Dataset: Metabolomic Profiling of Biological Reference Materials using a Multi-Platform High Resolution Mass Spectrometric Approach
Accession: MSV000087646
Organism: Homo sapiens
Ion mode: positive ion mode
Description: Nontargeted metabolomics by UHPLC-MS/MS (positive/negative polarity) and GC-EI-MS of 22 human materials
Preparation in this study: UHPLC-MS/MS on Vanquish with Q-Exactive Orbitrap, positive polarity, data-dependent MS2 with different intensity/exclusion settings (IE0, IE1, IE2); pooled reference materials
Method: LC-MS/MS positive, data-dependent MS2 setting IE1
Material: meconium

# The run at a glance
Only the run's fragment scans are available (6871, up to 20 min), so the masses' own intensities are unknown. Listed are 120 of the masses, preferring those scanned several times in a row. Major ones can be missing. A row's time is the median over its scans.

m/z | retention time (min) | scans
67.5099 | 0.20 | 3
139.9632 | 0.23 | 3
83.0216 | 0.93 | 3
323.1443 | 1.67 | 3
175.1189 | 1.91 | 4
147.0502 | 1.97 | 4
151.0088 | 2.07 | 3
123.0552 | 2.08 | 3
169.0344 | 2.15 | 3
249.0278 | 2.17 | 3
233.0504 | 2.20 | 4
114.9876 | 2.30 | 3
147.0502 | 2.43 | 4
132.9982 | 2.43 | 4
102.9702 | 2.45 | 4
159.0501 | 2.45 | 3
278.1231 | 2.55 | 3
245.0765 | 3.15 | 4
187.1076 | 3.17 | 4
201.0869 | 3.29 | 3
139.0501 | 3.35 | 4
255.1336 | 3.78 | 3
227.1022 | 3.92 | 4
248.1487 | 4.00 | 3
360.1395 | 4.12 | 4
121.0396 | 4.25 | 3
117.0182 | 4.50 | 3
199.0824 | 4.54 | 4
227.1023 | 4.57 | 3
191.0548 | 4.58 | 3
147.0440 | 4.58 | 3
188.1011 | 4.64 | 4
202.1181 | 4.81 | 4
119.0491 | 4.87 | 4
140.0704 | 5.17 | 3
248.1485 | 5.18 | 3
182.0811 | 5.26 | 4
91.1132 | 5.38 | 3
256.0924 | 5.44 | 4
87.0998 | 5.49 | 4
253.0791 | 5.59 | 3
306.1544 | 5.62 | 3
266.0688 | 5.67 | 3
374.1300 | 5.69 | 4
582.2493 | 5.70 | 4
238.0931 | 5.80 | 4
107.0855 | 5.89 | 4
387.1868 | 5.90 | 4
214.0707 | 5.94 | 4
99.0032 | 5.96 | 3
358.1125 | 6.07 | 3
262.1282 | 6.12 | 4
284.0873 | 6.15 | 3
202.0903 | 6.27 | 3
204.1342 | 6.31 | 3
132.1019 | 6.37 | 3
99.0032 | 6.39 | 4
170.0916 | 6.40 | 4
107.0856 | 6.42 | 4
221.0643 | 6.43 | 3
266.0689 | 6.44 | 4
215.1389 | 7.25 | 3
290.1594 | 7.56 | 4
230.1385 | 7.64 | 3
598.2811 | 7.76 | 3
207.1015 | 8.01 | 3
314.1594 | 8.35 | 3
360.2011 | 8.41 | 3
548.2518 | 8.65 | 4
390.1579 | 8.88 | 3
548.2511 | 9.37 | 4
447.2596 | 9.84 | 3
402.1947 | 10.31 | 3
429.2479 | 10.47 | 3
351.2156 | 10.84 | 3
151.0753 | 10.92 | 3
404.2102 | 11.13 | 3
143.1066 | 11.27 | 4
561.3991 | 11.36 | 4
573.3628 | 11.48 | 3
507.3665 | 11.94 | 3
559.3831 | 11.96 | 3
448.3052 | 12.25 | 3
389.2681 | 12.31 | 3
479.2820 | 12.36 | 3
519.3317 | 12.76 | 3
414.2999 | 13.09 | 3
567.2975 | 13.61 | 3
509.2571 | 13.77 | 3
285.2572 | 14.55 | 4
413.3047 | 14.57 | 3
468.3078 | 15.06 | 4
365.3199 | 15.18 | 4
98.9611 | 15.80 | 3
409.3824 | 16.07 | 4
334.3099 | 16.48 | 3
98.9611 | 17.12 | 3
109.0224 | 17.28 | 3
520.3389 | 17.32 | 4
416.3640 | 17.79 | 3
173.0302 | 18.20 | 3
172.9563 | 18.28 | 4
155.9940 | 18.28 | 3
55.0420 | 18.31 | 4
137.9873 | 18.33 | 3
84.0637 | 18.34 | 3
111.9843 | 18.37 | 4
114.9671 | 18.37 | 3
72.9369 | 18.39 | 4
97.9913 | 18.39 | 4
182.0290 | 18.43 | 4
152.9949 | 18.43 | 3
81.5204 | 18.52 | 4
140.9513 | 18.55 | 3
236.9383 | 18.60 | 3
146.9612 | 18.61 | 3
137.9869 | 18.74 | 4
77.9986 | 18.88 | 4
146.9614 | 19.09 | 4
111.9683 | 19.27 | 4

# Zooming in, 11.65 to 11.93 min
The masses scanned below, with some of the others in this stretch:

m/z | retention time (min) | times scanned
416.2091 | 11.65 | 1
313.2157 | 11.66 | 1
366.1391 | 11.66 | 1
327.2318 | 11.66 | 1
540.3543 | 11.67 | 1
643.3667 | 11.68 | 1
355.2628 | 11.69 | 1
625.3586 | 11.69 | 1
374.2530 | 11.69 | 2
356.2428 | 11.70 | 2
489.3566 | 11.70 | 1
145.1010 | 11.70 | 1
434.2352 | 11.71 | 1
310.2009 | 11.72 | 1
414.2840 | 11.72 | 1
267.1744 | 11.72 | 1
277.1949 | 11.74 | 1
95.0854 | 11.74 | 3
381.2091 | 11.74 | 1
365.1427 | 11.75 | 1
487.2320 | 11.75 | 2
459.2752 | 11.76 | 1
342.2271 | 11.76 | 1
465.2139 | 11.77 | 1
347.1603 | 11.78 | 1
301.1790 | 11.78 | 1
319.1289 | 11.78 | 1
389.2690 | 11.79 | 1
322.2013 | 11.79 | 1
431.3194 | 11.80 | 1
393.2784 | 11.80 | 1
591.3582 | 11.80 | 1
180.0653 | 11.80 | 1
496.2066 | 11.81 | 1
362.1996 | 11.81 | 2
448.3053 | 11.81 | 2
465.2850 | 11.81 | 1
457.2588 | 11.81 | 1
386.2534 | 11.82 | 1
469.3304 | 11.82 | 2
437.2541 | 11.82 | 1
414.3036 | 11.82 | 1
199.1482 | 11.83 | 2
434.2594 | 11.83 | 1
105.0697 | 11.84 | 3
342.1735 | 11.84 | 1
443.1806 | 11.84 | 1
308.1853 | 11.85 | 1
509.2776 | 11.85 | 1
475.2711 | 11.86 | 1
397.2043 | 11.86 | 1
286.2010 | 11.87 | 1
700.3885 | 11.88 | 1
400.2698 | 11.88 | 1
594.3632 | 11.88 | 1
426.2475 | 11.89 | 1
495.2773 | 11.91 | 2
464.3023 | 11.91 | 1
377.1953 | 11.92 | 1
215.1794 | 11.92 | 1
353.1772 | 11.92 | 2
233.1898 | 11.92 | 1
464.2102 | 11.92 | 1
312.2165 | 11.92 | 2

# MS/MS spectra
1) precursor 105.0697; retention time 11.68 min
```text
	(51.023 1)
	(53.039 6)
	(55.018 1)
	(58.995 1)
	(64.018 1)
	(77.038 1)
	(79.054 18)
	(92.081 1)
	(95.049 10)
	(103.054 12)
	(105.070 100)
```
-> Composition C8H9+; not identified further.
Fragment ions:
  53.039 C4H5+ loss of C4H4
  77.038 C6H5+ loss of C2H4
  79.054 C6H7+ loss of C2H2
  105.070 precursor

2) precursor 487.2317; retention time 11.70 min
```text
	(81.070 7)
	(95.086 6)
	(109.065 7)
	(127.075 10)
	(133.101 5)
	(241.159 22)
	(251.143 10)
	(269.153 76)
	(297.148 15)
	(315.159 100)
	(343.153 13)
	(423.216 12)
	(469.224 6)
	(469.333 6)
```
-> Composition C27H35O8+; not identified further.
Fragment ions:
  81.070 C6H9+
  95.086 C7H11+
  109.065 C7H9O+
  127.075 C7H11O2+
  133.101 C10H13+
  241.159 C17H21O+
  251.143 C18H19O+
  269.153 C18H21O2+
  297.148 C19H21O3+
  315.159 C19H23O4+
  343.153 C20H23O5+
  423.216 C26H31O5+ loss of CH2O2 + H2O

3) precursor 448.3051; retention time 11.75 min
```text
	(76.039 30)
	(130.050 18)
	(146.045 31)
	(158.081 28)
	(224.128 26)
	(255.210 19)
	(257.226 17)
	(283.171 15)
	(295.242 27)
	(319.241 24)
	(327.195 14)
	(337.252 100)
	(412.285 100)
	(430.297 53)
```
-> Composition C26H42NO5+; not identified further. Class: Steroids and steroid derivatives.
Fragment ions:
  76.039 C2H6NO2+
  130.050 C5H8NO3+
  146.045 C5H8NO4+
  158.081 C7H12NO3+
  224.128 C12H18NO3+
  255.210 C19H27+
  257.226 C19H29+
  295.242 C22H31+
  319.241 C24H31+
  337.252 C24H33O+
  412.285 C26H38NO3+ loss of 2 H2O
  430.297 C26H40NO4+ loss of H2O

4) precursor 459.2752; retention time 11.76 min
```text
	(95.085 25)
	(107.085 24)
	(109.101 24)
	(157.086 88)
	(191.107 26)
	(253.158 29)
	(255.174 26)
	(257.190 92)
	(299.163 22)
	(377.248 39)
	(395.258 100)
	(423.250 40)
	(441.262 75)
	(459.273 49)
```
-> Composition C27H39O6+; not identified further.
Fragment ions:
  95.085 C7H11+
  107.085 C8H11+
  109.101 C8H13+
  157.086 C8H13O3+
  191.107 C12H15O2+
  253.158 C18H21O+
  255.174 C18H23O+
  257.190 C18H25O+
  299.163 C19H23O3+
  377.248 C26H33O2+
  395.258 C26H35O3+ loss of CH2O2 + H2O
  459.273 precursor

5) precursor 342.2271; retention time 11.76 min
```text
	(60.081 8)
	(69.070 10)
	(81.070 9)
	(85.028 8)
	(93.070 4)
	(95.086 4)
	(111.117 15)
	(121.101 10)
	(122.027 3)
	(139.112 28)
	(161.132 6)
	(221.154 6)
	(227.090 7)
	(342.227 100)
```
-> Composition C18H32NO5+; not identified further.
Fragment ions:
  60.081 C3H10N+
  69.070 C5H9+
  81.070 C6H9+
  85.028 C4H5O2+
  93.070 C7H9+
  95.086 C7H11+
  111.117 C8H15+
  121.101 C9H13+
  139.112 C9H15O+
  161.132 C12H17+
  221.154 C14H21O2+
  342.227 precursor

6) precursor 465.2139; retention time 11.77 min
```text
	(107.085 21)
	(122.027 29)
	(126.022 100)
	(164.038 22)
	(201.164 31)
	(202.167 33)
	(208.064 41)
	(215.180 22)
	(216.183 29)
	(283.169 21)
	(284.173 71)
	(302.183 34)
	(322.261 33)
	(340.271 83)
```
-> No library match. No formula scored well. Low-mass fragments fit 107.085 C8H11+.

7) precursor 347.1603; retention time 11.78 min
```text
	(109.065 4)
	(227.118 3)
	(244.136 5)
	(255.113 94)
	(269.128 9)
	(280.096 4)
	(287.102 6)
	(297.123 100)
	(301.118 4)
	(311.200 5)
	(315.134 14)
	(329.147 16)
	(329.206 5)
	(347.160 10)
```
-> Ion C18H23N2O5+, likely [M+H]+ of C18H22N2O5; structure open.
Fragment ions:
  255.113 C15H15N2O2+ loss of C3H8O3
  269.128 C16H17N2O2+ loss of C2H6O3
  280.096 C17H14NO3+
  287.102 C15H15N2O4+ loss of C3H8O
  297.123 C17H17N2O3+
  315.134 C17H19N2O4+ loss of CH4O
  347.160 precursor

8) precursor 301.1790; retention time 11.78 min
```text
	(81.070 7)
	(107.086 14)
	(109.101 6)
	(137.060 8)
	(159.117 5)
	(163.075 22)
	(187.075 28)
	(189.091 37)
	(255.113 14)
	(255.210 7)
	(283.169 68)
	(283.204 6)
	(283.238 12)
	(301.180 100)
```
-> Composition C19H25O3+; not identified further.
Fragment ions:
  81.070 C6H9+
  107.086 C8H11+
  109.101 C8H13+
  137.060 C8H9O2+
  159.117 C12H15+
  163.075 C10H11O2+
  187.075 C12H11O2+
  189.091 C12H13O2+
  283.169 C19H23O2+ loss of H2O
  301.180 precursor

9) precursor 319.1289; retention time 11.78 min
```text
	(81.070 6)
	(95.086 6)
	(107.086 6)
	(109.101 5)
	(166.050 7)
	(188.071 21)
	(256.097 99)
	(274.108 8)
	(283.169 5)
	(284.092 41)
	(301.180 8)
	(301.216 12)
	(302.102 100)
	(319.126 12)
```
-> Composition C16H19N2O5+; not identified further.
Fragment ions:
  81.070 C6H9+
  95.086 C7H11+
  107.086 C8H11+
  109.101 C8H13+
  166.050 C8H8NO3+
  188.071 C11H10NO2+
  256.097 C15H14NO3+ loss of CH5NO2
  274.108 C15H16NO4+ loss of CH3NO
  284.092 C16H14NO4+ loss of H2O + NH3
  302.102 C16H16NO5+ loss of NH3
  319.126 precursor

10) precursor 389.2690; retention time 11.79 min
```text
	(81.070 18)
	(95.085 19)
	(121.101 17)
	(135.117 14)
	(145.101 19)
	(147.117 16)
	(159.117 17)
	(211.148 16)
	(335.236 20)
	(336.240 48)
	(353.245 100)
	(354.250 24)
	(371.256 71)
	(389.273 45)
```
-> Composition C24H37O4+; not identified further. Class: Steroids and steroid derivatives.
Structure candidates, most likely first:
  3,12-Diketocholanic acid, CC(CCC(=O)O)C1CCC2C3CCC4CC(=O)CCC4(C)C3CC(=O)C12C as [M+H]+, p=10%
  7-Ketodeoxycholic acid, CC(CCC(=O)O)C1CCC2C3C(=O)CC4CC(O)CCC4(C)C3CC(O)C12C as [M+H-H2O]+, p=7%
  CC(CCC(=O)O)C1CCC2C3C(O)C(O)C4CC(O)CCC4(C)C3CC(O)C12C as [M+H-2H2O]+, p=4%
  7alpha-hydroxy-3-oxochol-4-en-24-oate, CC(CCC(=O)O)C1CCC2C3C(O)CC4=CC(=O)CCC4(C)C3CCC12C as [M+H]+, p=4%
  something else, p=75%
Fragment ions:
  81.070 C6H9+
  95.085 C7H11+
  121.101 C9H13+
  135.117 C10H15+
  145.101 C11H13+
  147.117 C11H15+
  159.117 C12H15+
  211.148 C16H19+
  335.236 C24H31O+ loss of 3 H2O
  389.273 precursor

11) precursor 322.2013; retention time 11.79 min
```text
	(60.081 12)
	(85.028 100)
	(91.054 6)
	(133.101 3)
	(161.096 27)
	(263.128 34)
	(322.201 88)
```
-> Ion C18H28NO4+, likely [M+H]+ of C18H27NO4; structure open. Class: Fatty Acyls.
Fragment ions:
  60.081 C3H10N+
  85.028 C4H5O2+
  91.054 C7H7+
  161.096 C11H13O+
  263.128 C15H19O4+ loss of C3H9N
  322.201 precursor

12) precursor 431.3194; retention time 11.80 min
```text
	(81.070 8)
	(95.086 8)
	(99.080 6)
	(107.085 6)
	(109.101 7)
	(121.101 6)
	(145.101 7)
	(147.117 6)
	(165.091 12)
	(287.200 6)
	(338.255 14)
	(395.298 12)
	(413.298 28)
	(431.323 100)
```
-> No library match. No formula scored well. Precursor loses 2 H2O to 395.298. Low-mass fragments fit 165.091 C10H13O2+, 147.117 C11H15+, 145.101 C11H13+, 121.101 C9H13+, 109.101 C8H13+, 107.085 C8H11+, 99.080 C6H11O+, 95.086 C7H11+, 81.070 C6H9+.

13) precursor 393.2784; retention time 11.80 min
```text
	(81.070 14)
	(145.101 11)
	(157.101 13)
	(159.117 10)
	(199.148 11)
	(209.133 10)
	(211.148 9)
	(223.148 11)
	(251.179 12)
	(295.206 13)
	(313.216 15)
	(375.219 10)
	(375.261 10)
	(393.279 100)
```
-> Ion formula probably C27H37O2+.
Fragment ions:
  81.070 C6H9+
  145.101 C11H13+
  157.101 C12H13+
  159.117 C12H15+
  199.148 C15H19+
  209.133 C16H17+
  211.148 C16H19+
  223.148 C17H19+
  251.179 C19H23+
  295.206 C21H27O+ loss of C6H10O
  313.216 C21H29O2+ loss of C6H8
  393.279 precursor

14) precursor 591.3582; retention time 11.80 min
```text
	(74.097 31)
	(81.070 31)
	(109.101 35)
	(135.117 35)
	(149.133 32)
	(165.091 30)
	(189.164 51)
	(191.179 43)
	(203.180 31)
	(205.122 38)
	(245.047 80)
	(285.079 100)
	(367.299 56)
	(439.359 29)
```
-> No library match. No formula scored well. Low-mass fragments fit 149.133 C11H17+, 135.117 C10H15+, 109.101 C8H13+, 81.070 C6H9+, 74.097 C4H12N+.

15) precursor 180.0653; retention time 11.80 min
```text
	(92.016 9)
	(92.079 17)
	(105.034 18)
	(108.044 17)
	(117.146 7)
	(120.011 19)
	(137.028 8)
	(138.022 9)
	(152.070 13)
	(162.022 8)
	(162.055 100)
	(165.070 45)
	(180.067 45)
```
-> Ion C9H10NO3+, likely [M+H]+ of C9H9NO3; structure open.
Structure candidates for C9H9NO3 [M+H]+, most likely first:
  Adrenochrome, CN1CC(O)C2=CC(=O)C(=O)C=C21, p=36%
  3-hydroxy-2-methyl-2,3-dihydro-1H-indole-5,6-dione, CC1NC2=CC(=O)C(=O)C=C2C1O, p=26%
  4-hydroxy-2,3-dihydro-1H-indole-5-carboxylic acid, O=C(O)c1ccc2c(c1O)CCN2, p=4%
  something else, p=34%
Fragment ions:
  105.034 C7H5O+ loss of C2H5NO2
  108.044 C6H6NO+ loss of C3H4O2
  152.070 C8H10NO2+ loss of CO
  162.055 C9H8NO2+ loss of H2O
  180.067 precursor

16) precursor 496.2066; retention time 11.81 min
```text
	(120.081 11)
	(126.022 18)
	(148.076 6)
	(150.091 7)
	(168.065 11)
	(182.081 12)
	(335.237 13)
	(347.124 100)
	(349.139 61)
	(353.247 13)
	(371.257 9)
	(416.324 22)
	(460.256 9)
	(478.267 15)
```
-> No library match. No formula scored well. Low-mass fragments fit 168.065 C8H10NO3+, 150.091 C9H12NO+, 120.081 C8H10N+.

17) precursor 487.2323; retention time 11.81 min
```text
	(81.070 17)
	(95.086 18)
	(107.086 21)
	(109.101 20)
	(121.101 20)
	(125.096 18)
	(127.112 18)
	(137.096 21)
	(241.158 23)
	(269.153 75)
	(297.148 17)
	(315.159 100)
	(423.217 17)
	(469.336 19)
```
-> Composition C27H35O8+; not identified further.
Fragment ions:
  81.070 C6H9+
  95.086 C7H11+
  107.086 C8H11+
  109.101 C8H13+
  121.101 C9H13+
  125.096 C8H13O+
  127.112 C8H15O+
  137.096 C9H13O+
  241.158 C17H21O+
  269.153 C18H21O2+
  297.148 C19H21O3+
  315.159 C19H23O4+
  423.217 C26H31O5+ loss of CH2O2 + H2O

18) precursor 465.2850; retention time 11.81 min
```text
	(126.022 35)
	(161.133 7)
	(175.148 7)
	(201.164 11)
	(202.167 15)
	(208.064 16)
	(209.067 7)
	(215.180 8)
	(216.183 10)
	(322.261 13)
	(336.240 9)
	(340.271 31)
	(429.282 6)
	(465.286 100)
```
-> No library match. No formula scored well. Low-mass fragments fit 161.133 C12H17+.

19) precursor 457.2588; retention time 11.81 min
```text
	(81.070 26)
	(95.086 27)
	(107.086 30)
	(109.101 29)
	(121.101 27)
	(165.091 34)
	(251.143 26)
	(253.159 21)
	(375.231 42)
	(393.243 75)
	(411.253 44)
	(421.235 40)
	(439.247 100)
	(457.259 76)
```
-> Composition C27H37O6+; not identified further.
Fragment ions:
  81.070 C6H9+
  95.086 C7H11+
  107.086 C8H11+
  109.101 C8H13+
  121.101 C9H13+
  165.091 C10H13O2+
  251.143 C18H19O+
  253.159 C18H21O+
  375.231 C26H31O2+
  393.243 C26H33O3+ loss of CH2O2 + H2O
  411.253 C26H35O4+ loss of CH2O2
  439.247 C27H35O5+ loss of H2O
  457.259 precursor

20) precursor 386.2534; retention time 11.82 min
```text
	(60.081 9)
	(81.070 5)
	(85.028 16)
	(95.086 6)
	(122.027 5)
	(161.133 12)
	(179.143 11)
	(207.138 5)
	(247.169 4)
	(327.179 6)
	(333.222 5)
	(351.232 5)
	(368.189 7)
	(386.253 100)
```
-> Lipid: CAR 13:2;O2 (C20H35NO6, [M+H]+).
Fragment ions:
  60.081 C3H10N+
  81.070 C6H9+
  85.028 C4H5O2+
  95.086 C7H11+
  161.133 C12H17+
  179.143 C12H19O+
  207.138 C13H19O2+
  327.179 C17H27O6+ loss of C3H9N
  386.253 precursor

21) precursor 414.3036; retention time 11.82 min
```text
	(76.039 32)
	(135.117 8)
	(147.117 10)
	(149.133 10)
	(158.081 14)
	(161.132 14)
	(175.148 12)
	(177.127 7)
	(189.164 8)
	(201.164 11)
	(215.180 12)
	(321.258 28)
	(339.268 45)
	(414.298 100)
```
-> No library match. No formula scored well. Low-mass fragments fit 161.132 C12H17+, 158.081 C7H12NO3+, 149.133 C11H17+, 147.117 C11H15+, 135.117 C10H15+, 76.039 C2H6NO2+.

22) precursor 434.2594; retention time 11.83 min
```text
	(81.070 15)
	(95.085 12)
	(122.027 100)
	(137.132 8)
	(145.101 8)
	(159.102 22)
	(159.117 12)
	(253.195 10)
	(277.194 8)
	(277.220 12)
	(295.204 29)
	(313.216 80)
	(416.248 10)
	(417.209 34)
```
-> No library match. No formula scored well. Low-mass fragments fit 159.117 C12H15+, 159.102 C8H15O3+, 145.101 C11H13+, 137.132 C10H17+, 95.085 C7H11+, 81.070 C6H9+.

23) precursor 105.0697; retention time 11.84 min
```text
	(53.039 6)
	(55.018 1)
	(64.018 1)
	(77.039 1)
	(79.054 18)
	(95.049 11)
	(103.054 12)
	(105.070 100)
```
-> Composition C8H9+; not identified further.
Fragment ions:
  53.039 C4H5+ loss of C4H4
  77.039 C6H5+ loss of C2H4
  79.054 C6H7+ loss of C2H2
  105.070 precursor

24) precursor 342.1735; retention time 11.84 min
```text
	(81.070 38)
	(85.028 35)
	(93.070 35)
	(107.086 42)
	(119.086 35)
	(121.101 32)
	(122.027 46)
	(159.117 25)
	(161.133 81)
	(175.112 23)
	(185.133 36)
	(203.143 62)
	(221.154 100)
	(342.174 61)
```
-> Ion C17H28NO4S+, likely [M+H]+ of C17H27NO4S; structure open.
Fragment ions:
  81.070 C6H9+
  85.028 C4H5O2+
  93.070 C7H9+
  107.086 C8H11+
  119.086 C9H11+
  121.101 C9H13+
  122.027 C3H8NO2S+
  159.117 C12H15+
  161.133 C12H17+
  175.112 C12H15O+
  185.133 C14H17+
  203.143 C14H19O+
  221.154 C14H21O2+
  342.174 precursor

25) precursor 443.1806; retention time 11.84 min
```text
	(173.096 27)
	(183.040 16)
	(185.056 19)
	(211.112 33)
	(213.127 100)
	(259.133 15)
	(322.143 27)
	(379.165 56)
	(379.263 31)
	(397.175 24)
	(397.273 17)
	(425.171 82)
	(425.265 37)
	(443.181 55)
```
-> Composition C23H27N2O7+; not identified further.
Fragment ions:
  173.096 C12H13O+
  183.040 C7H7N2O4+
  185.056 C7H9N2O4+
  211.112 C15H15O+
  213.127 C15H17O+
  259.133 C16H19O3+
  322.143 C20H20NO3+
  379.165 C22H23N2O4+ loss of CH2O2 + H2O
  397.175 C22H25N2O5+ loss of CH2O2
  425.171 C23H25N2O6+ loss of H2O
  443.181 precursor

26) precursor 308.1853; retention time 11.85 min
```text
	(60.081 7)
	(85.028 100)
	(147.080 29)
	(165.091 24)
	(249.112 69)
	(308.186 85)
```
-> Composition C17H26NO4+; not identified further.
Fragment ions:
  60.081 C3H10N+
  85.028 C4H5O2+
  147.080 C10H11O+
  165.091 C10H13O2+
  249.112 C14H17O4+ loss of C3H9N
  308.186 precursor

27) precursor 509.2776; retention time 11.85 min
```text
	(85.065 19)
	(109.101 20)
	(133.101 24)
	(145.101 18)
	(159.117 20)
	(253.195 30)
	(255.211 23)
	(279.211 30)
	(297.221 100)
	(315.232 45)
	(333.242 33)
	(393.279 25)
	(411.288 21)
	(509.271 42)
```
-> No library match. No formula scored well. Low-mass fragments fit 159.117 C12H15+, 145.101 C11H13+, 133.101 C10H13+, 109.101 C8H13+, 85.065 C5H9O+.

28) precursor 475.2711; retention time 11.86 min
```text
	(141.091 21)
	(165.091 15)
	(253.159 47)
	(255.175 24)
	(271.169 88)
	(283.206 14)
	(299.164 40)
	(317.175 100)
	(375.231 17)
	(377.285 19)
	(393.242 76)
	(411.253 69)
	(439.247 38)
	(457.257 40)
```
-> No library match. No formula scored well. Low-mass fragments fit 165.091 C10H13O2+, 141.091 C8H13O2+.

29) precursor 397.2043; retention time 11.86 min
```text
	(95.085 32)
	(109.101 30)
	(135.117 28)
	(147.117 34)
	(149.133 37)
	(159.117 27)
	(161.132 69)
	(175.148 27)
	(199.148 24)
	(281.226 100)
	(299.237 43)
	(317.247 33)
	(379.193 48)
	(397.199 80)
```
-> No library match. Formula candidates: C21H33O5S+ 0.86; C24H30ClN2O+ 0.11. If C21H33O5S+: peaks explained: 379.193 C21H31O4S+, 317.247 C21H33O2+, 299.237 C21H31O+, 199.148 C15H19+, 175.148 C13H19+, 161.132 C12H17+, 159.117 C12H15+, 149.133 C11H17+, 147.117 C11H15+, 135.117 C10H15+, 109.101 C8H13+, 95.085 C7H11+. Precursor loses SO3 to 317.247.

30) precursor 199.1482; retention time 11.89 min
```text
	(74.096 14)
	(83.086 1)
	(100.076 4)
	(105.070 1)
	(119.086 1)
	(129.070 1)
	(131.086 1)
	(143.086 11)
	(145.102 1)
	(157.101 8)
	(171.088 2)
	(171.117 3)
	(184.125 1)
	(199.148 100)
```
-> Ion formula probably C15H19+.
Fragment ions:
  83.086 C6H11+
  105.070 C8H9+ loss of C7H10
  119.086 C9H11+ loss of C6H8
  129.070 C10H9+ loss of C5H10
  131.086 C10H11+ loss of C5H8
  143.086 C11H11+ loss of C4H8
  145.102 C11H13+ loss of C4H6
  157.101 C12H13+ loss of C3H6
  171.117 C13H15+ loss of C2H4
  199.148 precursor

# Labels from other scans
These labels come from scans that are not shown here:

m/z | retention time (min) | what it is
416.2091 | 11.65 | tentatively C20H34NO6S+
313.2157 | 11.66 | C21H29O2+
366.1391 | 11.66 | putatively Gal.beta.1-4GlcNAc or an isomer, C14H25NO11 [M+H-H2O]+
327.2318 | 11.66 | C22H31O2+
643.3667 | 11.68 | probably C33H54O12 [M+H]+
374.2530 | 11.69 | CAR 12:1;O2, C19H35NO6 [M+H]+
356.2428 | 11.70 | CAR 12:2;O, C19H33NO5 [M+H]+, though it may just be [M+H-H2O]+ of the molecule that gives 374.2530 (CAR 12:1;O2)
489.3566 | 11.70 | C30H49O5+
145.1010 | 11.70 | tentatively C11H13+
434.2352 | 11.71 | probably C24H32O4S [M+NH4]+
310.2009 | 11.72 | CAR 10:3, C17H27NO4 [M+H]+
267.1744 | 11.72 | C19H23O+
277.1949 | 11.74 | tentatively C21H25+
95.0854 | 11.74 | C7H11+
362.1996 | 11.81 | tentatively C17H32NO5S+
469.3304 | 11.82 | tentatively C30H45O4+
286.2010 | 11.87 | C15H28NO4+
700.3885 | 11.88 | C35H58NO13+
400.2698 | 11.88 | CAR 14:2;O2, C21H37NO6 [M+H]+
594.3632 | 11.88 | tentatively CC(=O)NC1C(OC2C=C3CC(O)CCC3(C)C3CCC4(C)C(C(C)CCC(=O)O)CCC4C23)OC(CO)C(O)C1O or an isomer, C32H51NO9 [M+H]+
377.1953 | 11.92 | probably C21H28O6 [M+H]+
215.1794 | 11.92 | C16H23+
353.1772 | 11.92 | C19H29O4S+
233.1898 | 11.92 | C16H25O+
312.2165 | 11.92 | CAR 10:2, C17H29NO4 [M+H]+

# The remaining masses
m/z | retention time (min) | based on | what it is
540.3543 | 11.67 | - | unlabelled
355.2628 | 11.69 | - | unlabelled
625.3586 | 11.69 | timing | probably [M+H-H2O]+ of the molecule that gives 643.3667 (C33H54O12)
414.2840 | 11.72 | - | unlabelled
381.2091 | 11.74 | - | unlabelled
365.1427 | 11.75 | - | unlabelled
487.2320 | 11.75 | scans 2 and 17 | C27H35O8+
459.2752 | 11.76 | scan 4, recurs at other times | C27H39O6+ (perhaps background, or a peak's tail)
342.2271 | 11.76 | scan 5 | C18H32NO5+
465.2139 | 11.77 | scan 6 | unlabelled
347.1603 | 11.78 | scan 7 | probably C18H22N2O5 [M+H]+
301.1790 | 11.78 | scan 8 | C19H25O3+
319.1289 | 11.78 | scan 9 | C16H19N2O5+
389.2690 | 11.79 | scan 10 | C24H37O4+
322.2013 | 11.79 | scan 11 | probably C18H27NO4 [M+H]+
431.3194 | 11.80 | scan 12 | unlabelled
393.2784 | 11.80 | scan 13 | tentatively C27H37O2+
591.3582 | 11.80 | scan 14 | unlabelled
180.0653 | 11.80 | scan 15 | probably C9H9NO3 [M+H]+
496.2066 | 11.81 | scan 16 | unlabelled
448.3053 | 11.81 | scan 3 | C26H42NO5+
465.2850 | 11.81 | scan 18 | unlabelled
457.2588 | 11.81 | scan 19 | C27H37O6+
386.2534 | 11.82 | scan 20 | CAR 13:2;O2, C20H35NO6 [M+H]+
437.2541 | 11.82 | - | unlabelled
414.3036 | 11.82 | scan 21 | unlabelled
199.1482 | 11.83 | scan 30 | tentatively C15H19+
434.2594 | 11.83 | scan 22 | unlabelled
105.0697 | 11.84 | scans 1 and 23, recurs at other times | C8H9+ (perhaps background, or a peak's tail)
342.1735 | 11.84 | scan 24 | probably C17H27NO4S [M+H]+
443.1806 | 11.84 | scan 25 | C23H27N2O7+
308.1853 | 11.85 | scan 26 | C17H26NO4+
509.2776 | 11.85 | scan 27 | unlabelled
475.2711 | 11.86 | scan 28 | unlabelled
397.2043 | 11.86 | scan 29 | unlabelled
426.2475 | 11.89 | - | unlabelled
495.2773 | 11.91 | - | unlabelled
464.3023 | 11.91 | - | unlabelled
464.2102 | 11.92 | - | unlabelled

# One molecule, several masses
- At 11.68 min, 2 masses probably come from one molecule, C33H54O12: 643.3667 [M+H]+ and 625.3586 [M+H-H2O]+.